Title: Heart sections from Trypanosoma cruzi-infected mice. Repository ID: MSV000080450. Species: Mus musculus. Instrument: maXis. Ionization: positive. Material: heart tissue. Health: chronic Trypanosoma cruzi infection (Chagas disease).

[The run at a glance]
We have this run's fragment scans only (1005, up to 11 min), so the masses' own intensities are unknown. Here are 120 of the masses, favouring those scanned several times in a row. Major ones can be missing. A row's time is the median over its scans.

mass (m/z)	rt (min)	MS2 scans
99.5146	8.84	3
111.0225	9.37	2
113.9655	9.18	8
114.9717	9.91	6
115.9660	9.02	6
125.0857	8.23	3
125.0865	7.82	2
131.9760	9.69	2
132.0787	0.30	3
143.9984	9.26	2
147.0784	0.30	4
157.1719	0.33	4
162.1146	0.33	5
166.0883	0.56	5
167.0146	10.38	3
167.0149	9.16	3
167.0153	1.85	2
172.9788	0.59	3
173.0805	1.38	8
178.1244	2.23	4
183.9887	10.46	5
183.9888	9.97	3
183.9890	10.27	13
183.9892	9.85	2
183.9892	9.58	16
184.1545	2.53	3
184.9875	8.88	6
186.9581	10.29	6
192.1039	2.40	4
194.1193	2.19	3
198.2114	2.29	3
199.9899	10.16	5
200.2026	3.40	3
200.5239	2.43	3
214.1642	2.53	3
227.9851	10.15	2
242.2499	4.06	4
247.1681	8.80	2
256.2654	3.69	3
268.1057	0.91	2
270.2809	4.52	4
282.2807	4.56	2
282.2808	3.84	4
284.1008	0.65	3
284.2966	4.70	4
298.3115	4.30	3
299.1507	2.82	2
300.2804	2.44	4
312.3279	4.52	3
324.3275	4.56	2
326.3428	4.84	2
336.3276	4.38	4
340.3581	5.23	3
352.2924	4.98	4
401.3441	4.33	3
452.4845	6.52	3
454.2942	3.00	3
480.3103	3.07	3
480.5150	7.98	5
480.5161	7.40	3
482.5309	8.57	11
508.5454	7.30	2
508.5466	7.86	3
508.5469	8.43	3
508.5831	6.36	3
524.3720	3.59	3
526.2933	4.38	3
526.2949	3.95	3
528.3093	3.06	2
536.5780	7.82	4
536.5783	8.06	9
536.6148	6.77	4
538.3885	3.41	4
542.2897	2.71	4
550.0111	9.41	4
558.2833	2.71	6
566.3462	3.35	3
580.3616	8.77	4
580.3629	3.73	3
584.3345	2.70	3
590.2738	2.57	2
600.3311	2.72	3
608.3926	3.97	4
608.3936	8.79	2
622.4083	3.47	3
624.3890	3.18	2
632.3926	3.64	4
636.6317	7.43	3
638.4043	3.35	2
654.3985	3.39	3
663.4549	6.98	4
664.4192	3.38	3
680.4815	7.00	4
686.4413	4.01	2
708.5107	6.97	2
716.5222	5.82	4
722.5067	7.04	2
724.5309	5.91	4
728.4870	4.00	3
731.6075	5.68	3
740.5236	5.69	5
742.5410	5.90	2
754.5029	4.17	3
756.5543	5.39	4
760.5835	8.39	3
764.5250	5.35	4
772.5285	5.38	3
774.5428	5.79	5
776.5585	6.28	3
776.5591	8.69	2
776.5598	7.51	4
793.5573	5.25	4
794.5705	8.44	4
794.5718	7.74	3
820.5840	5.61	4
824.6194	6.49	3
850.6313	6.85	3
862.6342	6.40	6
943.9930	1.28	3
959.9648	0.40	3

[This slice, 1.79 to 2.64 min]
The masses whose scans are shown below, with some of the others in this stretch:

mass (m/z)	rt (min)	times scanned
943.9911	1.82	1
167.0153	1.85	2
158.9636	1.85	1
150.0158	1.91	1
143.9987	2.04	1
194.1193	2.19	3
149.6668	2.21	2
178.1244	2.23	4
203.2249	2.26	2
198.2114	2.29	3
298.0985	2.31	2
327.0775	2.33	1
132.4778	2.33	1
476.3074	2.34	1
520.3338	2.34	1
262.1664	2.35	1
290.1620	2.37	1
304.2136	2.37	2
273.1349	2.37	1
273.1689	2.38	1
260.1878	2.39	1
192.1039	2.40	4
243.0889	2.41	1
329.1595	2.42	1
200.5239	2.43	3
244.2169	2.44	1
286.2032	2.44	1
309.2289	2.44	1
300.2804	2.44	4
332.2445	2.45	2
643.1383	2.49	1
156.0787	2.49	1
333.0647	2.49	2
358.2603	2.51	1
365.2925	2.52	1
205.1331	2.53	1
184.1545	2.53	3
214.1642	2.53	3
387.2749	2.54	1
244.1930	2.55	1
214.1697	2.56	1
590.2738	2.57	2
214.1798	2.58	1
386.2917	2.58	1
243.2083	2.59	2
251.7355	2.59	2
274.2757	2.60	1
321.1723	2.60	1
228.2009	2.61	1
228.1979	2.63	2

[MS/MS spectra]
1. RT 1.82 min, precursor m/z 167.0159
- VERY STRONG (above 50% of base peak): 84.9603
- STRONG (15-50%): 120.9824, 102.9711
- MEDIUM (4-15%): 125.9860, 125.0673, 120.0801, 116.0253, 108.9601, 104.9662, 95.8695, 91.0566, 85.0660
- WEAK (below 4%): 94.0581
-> Reads as inorganic or metal-containing ion. (p = 0.80)

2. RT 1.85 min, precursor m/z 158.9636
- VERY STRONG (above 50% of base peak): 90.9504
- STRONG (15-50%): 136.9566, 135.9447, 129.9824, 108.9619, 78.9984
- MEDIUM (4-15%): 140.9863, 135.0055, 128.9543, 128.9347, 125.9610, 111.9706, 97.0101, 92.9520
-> Reads as salt cluster ion. A better scan would help confirm this. (p = 0.70)

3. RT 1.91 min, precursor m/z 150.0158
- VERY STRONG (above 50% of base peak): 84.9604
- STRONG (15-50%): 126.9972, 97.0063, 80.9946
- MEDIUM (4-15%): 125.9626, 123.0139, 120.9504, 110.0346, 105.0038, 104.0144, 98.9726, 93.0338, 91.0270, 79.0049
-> Reads as inorganic or metal-containing ion. A better scan would help confirm this. (p = 0.61)

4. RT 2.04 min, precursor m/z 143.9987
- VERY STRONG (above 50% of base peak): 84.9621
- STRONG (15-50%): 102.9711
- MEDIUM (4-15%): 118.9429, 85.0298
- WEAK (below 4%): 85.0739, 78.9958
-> Reads as inorganic or metal-containing ion. (p = 0.80)

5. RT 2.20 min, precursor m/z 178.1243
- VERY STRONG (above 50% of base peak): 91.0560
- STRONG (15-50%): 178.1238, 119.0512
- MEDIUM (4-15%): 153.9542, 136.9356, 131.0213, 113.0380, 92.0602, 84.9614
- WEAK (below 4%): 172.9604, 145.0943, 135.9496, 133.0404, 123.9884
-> Tentative composition C11H16NO+. A better scan would help confirm this. Some main peaks are unassigned, so the spectrum may be mixed.

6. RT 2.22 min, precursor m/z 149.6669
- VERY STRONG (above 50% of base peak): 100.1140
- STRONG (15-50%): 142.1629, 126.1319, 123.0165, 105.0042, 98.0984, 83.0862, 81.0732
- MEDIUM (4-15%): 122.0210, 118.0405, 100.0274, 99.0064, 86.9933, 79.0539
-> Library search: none. Formula: undetermined.

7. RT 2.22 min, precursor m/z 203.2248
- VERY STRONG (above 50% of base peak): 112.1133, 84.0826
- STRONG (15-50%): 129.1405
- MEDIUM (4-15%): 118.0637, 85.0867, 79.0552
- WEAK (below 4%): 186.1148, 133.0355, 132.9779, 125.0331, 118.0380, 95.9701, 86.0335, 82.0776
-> Tentative composition C10H27N4+. A better scan would help confirm this. Some main peaks are unassigned, so the spectrum may be mixed.

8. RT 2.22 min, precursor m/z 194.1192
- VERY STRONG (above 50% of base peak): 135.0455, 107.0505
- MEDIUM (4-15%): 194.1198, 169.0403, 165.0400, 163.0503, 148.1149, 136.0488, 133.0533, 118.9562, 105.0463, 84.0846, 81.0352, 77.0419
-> Composition C11H16NO2+; not identified further. A better scan would help confirm this. (p = 0.97).
Annotated peaks: 107.0505 = C7H7O+ (C4H9NO lost); 135.0455 = C8H7O2+ (C3H9N lost); 194.1198 = precursor

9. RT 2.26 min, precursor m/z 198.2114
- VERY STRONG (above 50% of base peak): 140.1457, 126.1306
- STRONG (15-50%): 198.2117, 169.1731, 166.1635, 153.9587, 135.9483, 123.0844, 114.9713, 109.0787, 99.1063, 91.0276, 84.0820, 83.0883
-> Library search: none. Formula: undetermined.

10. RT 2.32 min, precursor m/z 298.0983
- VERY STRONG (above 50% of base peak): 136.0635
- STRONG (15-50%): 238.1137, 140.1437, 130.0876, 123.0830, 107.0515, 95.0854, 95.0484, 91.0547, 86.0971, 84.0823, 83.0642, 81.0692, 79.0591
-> Tentatively 5'-methylthioadenosine, CSCC1OC(n2cnc3c(N)ncnc32)C(O)C1O or a related isomer (C11H15N5O3S, [M+H]+). A better scan would help confirm this. (p = 0.51).
Structure candidates for C11H15N5O3S [M+H]+, most likely first: 5'-methylthioadenosine, CSCC1OC(n2cnc3c(N)ncnc32)C(O)C1O 0.29; CSC1C(O)C(CO)OC1n1cnc2c(N)ncnc21 0.06; CC1(n2cnc3c(N)ncnc32)OC(CO)C(O)C1S 0.03; other 0.62
Annotated peaks: 81.0692 = C6H9+; 84.0823 = C5H10N+; 86.0971 = C5H12N+; 91.0547 = C7H7+; 95.0484 = C6H7O+; 95.0854 = C7H11+; 130.0876 = C6H12NO2+ (C5H4N4OS lost)

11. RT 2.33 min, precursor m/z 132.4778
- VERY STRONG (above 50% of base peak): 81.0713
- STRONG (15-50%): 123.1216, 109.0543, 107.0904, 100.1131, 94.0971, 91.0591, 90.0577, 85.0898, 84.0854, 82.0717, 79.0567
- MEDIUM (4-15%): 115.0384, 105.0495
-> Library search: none. Formula: undetermined.

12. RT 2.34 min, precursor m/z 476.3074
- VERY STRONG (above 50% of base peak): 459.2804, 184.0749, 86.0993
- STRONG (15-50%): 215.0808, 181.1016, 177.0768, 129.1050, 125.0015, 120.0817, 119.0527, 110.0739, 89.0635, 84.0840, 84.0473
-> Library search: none. Formula: undetermined. Neutral losses: NH3 to 459.2804. By mass alone: 120.0817 C8H10N+. Often a marker: 120.0817 (phenylalanine immonium); isomers are possible.

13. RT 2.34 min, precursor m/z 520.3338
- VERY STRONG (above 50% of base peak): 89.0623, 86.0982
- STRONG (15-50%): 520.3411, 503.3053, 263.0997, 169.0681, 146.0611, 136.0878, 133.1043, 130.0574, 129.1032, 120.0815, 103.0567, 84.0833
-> Tentative composition C22H50NO12+. A better scan would help confirm this. Some main peaks are unassigned, so the spectrum may be mixed.

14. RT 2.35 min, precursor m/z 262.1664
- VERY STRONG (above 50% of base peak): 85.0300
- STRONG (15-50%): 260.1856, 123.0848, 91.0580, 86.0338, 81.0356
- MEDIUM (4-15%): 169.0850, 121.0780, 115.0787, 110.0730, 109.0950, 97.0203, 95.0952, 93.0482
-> Tentative composition C12H24NO5+. This spectrum alone may not be enough to confirm it. Some main peaks are unassigned, so the spectrum may be mixed.

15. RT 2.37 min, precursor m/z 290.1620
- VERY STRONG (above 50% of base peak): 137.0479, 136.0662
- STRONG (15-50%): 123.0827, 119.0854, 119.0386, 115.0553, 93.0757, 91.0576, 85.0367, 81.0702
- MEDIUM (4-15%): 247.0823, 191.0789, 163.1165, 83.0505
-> Tentative composition C13H24NO6+. A better scan would help confirm this.

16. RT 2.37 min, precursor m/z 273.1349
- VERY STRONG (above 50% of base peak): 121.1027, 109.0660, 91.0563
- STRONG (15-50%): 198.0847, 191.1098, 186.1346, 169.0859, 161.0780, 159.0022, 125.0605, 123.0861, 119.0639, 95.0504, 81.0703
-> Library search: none. Formula: undetermined. By mass alone: 121.1027 C9H13+, 109.0660 C7H9O+, 95.0504 C6H7O+, 81.0703 C6H9+.

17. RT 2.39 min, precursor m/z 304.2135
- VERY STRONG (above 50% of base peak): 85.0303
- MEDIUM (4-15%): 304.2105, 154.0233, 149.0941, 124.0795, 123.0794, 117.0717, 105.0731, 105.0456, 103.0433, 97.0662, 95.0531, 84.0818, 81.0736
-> Tentative composition C15H30NO5+. Some main peaks are unassigned, so the spectrum may be mixed.

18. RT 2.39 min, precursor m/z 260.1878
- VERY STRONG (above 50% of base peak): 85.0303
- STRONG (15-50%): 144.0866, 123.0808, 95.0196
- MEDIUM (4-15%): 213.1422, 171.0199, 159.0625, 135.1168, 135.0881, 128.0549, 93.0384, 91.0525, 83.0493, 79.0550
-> Tentative composition C13H26NO4+. A better scan would help confirm this. Some main peaks are unassigned, so the spectrum may be mixed.

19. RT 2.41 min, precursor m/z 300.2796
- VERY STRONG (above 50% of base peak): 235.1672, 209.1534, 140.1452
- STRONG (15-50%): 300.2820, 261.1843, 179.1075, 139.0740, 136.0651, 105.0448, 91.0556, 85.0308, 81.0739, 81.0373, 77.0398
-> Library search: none. Formula: undetermined. By mass alone: 77.0398 C6H5+.

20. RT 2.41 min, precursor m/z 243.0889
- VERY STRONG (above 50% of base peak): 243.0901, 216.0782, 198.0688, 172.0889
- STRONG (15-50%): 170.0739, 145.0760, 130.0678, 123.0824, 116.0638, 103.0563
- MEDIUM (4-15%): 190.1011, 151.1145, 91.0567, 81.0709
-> Likely lumichrome, Cc1cc2nc3[nH]c(=O)[nH]c(=O)c3nc2cc1C (C12H10N4O2, [M+H]+). Some main peaks are unassigned, so the spectrum may be mixed.

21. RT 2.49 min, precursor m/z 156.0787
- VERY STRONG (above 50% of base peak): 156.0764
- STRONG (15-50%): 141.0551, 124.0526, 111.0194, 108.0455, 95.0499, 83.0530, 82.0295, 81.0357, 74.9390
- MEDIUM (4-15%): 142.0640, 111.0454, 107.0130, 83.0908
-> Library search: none. Ranked ion formulas (unconfirmed): C4H15NO3P+, score 0.19. Neutral losses: CH4O to 124.0526. By mass alone: 111.0454 C6H7O2+, 108.0455 C6H6NO+, 82.0295 C4H4NO+.

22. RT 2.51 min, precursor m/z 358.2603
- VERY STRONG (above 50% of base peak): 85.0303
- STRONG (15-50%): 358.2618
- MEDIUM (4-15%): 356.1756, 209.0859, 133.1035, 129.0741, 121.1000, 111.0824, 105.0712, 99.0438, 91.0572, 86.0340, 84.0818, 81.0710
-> Composition C19H36NO5+; not identified further. A better scan would help confirm this. Some main peaks are unassigned, so the spectrum may be mixed.

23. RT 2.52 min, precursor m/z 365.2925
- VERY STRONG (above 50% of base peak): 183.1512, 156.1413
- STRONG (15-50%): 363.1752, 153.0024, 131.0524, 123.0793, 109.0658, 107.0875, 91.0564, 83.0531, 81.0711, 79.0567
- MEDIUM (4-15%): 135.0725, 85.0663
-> Composition C20H37N4O2+; not identified further. A better scan would help confirm this. Some main peaks are unassigned, so the spectrum may be mixed.

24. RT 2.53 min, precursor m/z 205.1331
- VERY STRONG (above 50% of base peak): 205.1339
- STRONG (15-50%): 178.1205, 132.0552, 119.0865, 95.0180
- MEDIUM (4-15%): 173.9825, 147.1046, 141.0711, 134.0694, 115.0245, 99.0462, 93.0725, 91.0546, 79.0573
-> Tentative composition C12H17N2O+. A better scan would help confirm this.

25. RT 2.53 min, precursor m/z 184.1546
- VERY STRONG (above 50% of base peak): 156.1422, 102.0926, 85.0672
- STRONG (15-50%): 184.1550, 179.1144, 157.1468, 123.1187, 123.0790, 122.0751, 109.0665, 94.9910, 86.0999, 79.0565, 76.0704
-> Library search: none. Formula: undetermined.

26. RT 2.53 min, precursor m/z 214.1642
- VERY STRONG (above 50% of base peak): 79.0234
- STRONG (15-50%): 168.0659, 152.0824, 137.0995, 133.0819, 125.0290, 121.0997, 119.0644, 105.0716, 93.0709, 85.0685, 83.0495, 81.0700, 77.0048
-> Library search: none. Formula: undetermined. By mass alone: 81.0700 C6H9+.

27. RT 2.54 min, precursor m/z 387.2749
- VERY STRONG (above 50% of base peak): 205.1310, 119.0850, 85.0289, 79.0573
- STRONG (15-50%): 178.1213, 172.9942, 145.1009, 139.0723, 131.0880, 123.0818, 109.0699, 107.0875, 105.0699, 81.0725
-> Tentative composition C20H36N4NaO2+. A better scan would help confirm this. (p = 0.81).
Annotated peaks: 85.0289 = C4H5O2+; 105.0699 = C8H9+; 119.0850 = C9H11+; 123.0818 = C8H11O+; 139.0723 = C6H12NaO2+; 145.1009 = C11H13+; 205.1310 = C10H18N2NaO+ (C10H18N2O lost)

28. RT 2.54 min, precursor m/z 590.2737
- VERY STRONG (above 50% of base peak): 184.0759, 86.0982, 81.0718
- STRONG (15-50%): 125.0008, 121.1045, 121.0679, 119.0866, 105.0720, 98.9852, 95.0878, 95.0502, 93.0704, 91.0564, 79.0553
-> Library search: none. Formula: undetermined. By mass alone: 119.0866 C9H11+, 95.0502 C6H7O+, 93.0704 C7H9+, 79.0553 C6H7+.

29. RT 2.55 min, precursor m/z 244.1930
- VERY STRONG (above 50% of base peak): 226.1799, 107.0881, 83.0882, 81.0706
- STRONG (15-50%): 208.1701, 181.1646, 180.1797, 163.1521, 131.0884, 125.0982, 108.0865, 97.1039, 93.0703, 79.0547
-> Tentative composition C13H26NO3+. Some main peaks are unassigned, so the spectrum may be mixed.

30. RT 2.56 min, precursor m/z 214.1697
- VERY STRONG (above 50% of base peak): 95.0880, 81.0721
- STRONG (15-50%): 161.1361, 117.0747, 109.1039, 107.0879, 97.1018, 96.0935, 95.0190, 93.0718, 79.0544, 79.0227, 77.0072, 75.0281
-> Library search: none. Formula: undetermined.

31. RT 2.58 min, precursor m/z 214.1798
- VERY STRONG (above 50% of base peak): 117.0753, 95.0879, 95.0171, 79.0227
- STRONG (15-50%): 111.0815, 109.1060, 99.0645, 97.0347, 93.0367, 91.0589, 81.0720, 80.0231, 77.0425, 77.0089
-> Tentative composition C12H24NO2+. Some main peaks are unassigned, so the spectrum may be mixed.

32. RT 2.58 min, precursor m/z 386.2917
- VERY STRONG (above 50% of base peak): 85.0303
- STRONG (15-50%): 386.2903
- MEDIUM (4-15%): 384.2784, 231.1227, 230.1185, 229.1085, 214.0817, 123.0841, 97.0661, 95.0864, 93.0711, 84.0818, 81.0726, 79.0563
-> Tentative composition C21H40NO5+. A better scan would help confirm this. Some main peaks are unassigned, so the spectrum may be mixed.

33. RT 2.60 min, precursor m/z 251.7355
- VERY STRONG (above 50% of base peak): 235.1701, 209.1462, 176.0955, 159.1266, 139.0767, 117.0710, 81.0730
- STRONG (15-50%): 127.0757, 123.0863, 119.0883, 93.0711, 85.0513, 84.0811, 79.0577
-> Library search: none. Formula: undetermined.

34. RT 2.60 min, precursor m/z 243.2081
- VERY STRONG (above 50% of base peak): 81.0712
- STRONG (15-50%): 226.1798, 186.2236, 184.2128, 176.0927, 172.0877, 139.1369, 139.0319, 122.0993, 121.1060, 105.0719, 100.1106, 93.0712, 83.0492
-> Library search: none. Formula: undetermined. By mass alone: 93.0712 C7H9+, 81.0712 C6H9+.

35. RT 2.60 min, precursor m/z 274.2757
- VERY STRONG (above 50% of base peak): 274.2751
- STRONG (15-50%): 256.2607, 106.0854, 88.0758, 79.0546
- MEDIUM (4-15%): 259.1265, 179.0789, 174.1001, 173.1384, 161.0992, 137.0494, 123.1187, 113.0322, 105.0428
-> Tentative composition C16H36NO2+.

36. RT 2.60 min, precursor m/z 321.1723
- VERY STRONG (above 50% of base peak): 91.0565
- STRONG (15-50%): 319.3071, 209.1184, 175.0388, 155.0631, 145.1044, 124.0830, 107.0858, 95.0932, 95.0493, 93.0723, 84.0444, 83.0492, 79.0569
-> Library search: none. Formula: undetermined. By mass alone: 107.0858 C8H11+, 84.0444 C4H6NO+. Often a marker: 84.0444 (glutamate or glutamine fragment); isomers are possible.

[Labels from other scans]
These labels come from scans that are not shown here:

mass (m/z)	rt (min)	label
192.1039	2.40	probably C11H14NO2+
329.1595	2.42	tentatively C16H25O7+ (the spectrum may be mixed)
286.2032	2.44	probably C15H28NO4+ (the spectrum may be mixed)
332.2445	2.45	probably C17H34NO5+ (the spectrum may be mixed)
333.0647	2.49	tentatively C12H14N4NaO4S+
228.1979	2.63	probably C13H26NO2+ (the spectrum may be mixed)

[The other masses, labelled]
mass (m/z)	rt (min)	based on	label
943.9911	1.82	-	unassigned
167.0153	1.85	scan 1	probably an inorganic or metal-containing ion
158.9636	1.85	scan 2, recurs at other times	probably a salt cluster ion (perhaps background, or a peak's tail)
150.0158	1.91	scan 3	probably an inorganic or metal-containing ion
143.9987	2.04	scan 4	probably an inorganic or metal-containing ion
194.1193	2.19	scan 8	probably C11H16NO2+
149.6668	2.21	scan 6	unassigned
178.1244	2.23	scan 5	tentatively C11H16NO+ (the spectrum may be mixed)
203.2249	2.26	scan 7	tentatively C10H27N4+ (the spectrum may be mixed)
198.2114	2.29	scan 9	unassigned
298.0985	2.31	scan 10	tentatively 5'-methylthioadenosine or an isomer, C11H15N5O3S [M+H]+
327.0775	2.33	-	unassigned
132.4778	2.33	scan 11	unassigned
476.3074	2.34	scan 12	unassigned
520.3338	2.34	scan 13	tentatively C22H50NO12+ (the spectrum may be mixed)
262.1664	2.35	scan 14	tentatively C12H24NO5+ (the spectrum may be mixed)
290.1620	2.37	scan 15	tentatively C13H24NO6+
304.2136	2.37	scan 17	tentatively C15H30NO5+ (the spectrum may be mixed)
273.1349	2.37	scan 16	unassigned
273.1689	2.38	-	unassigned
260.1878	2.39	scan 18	tentatively C13H26NO4+ (the spectrum may be mixed)
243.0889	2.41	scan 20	likely lumichrome, C12H10N4O2 [M+H]+ (the spectrum may be mixed)
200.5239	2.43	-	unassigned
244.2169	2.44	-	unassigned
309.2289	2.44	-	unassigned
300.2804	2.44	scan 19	unassigned
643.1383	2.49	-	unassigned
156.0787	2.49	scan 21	unassigned
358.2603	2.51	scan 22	probably C19H36NO5+ (the spectrum may be mixed)
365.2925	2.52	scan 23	probably C20H37N4O2+ (the spectrum may be mixed)
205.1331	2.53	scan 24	tentatively C12H17N2O+
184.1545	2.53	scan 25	unassigned
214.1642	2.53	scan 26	unassigned
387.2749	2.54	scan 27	tentatively C20H36N4NaO2+
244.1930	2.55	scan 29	tentatively C13H26NO3+ (the spectrum may be mixed)
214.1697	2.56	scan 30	unassigned
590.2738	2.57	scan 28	unassigned
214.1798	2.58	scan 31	tentatively C12H24NO2+ (the spectrum may be mixed)
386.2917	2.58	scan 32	tentatively C21H40NO5+ (the spectrum may be mixed)
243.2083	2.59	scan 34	unassigned
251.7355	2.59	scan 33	unassigned
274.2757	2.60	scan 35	tentatively C16H36NO2+
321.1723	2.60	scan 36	unassigned
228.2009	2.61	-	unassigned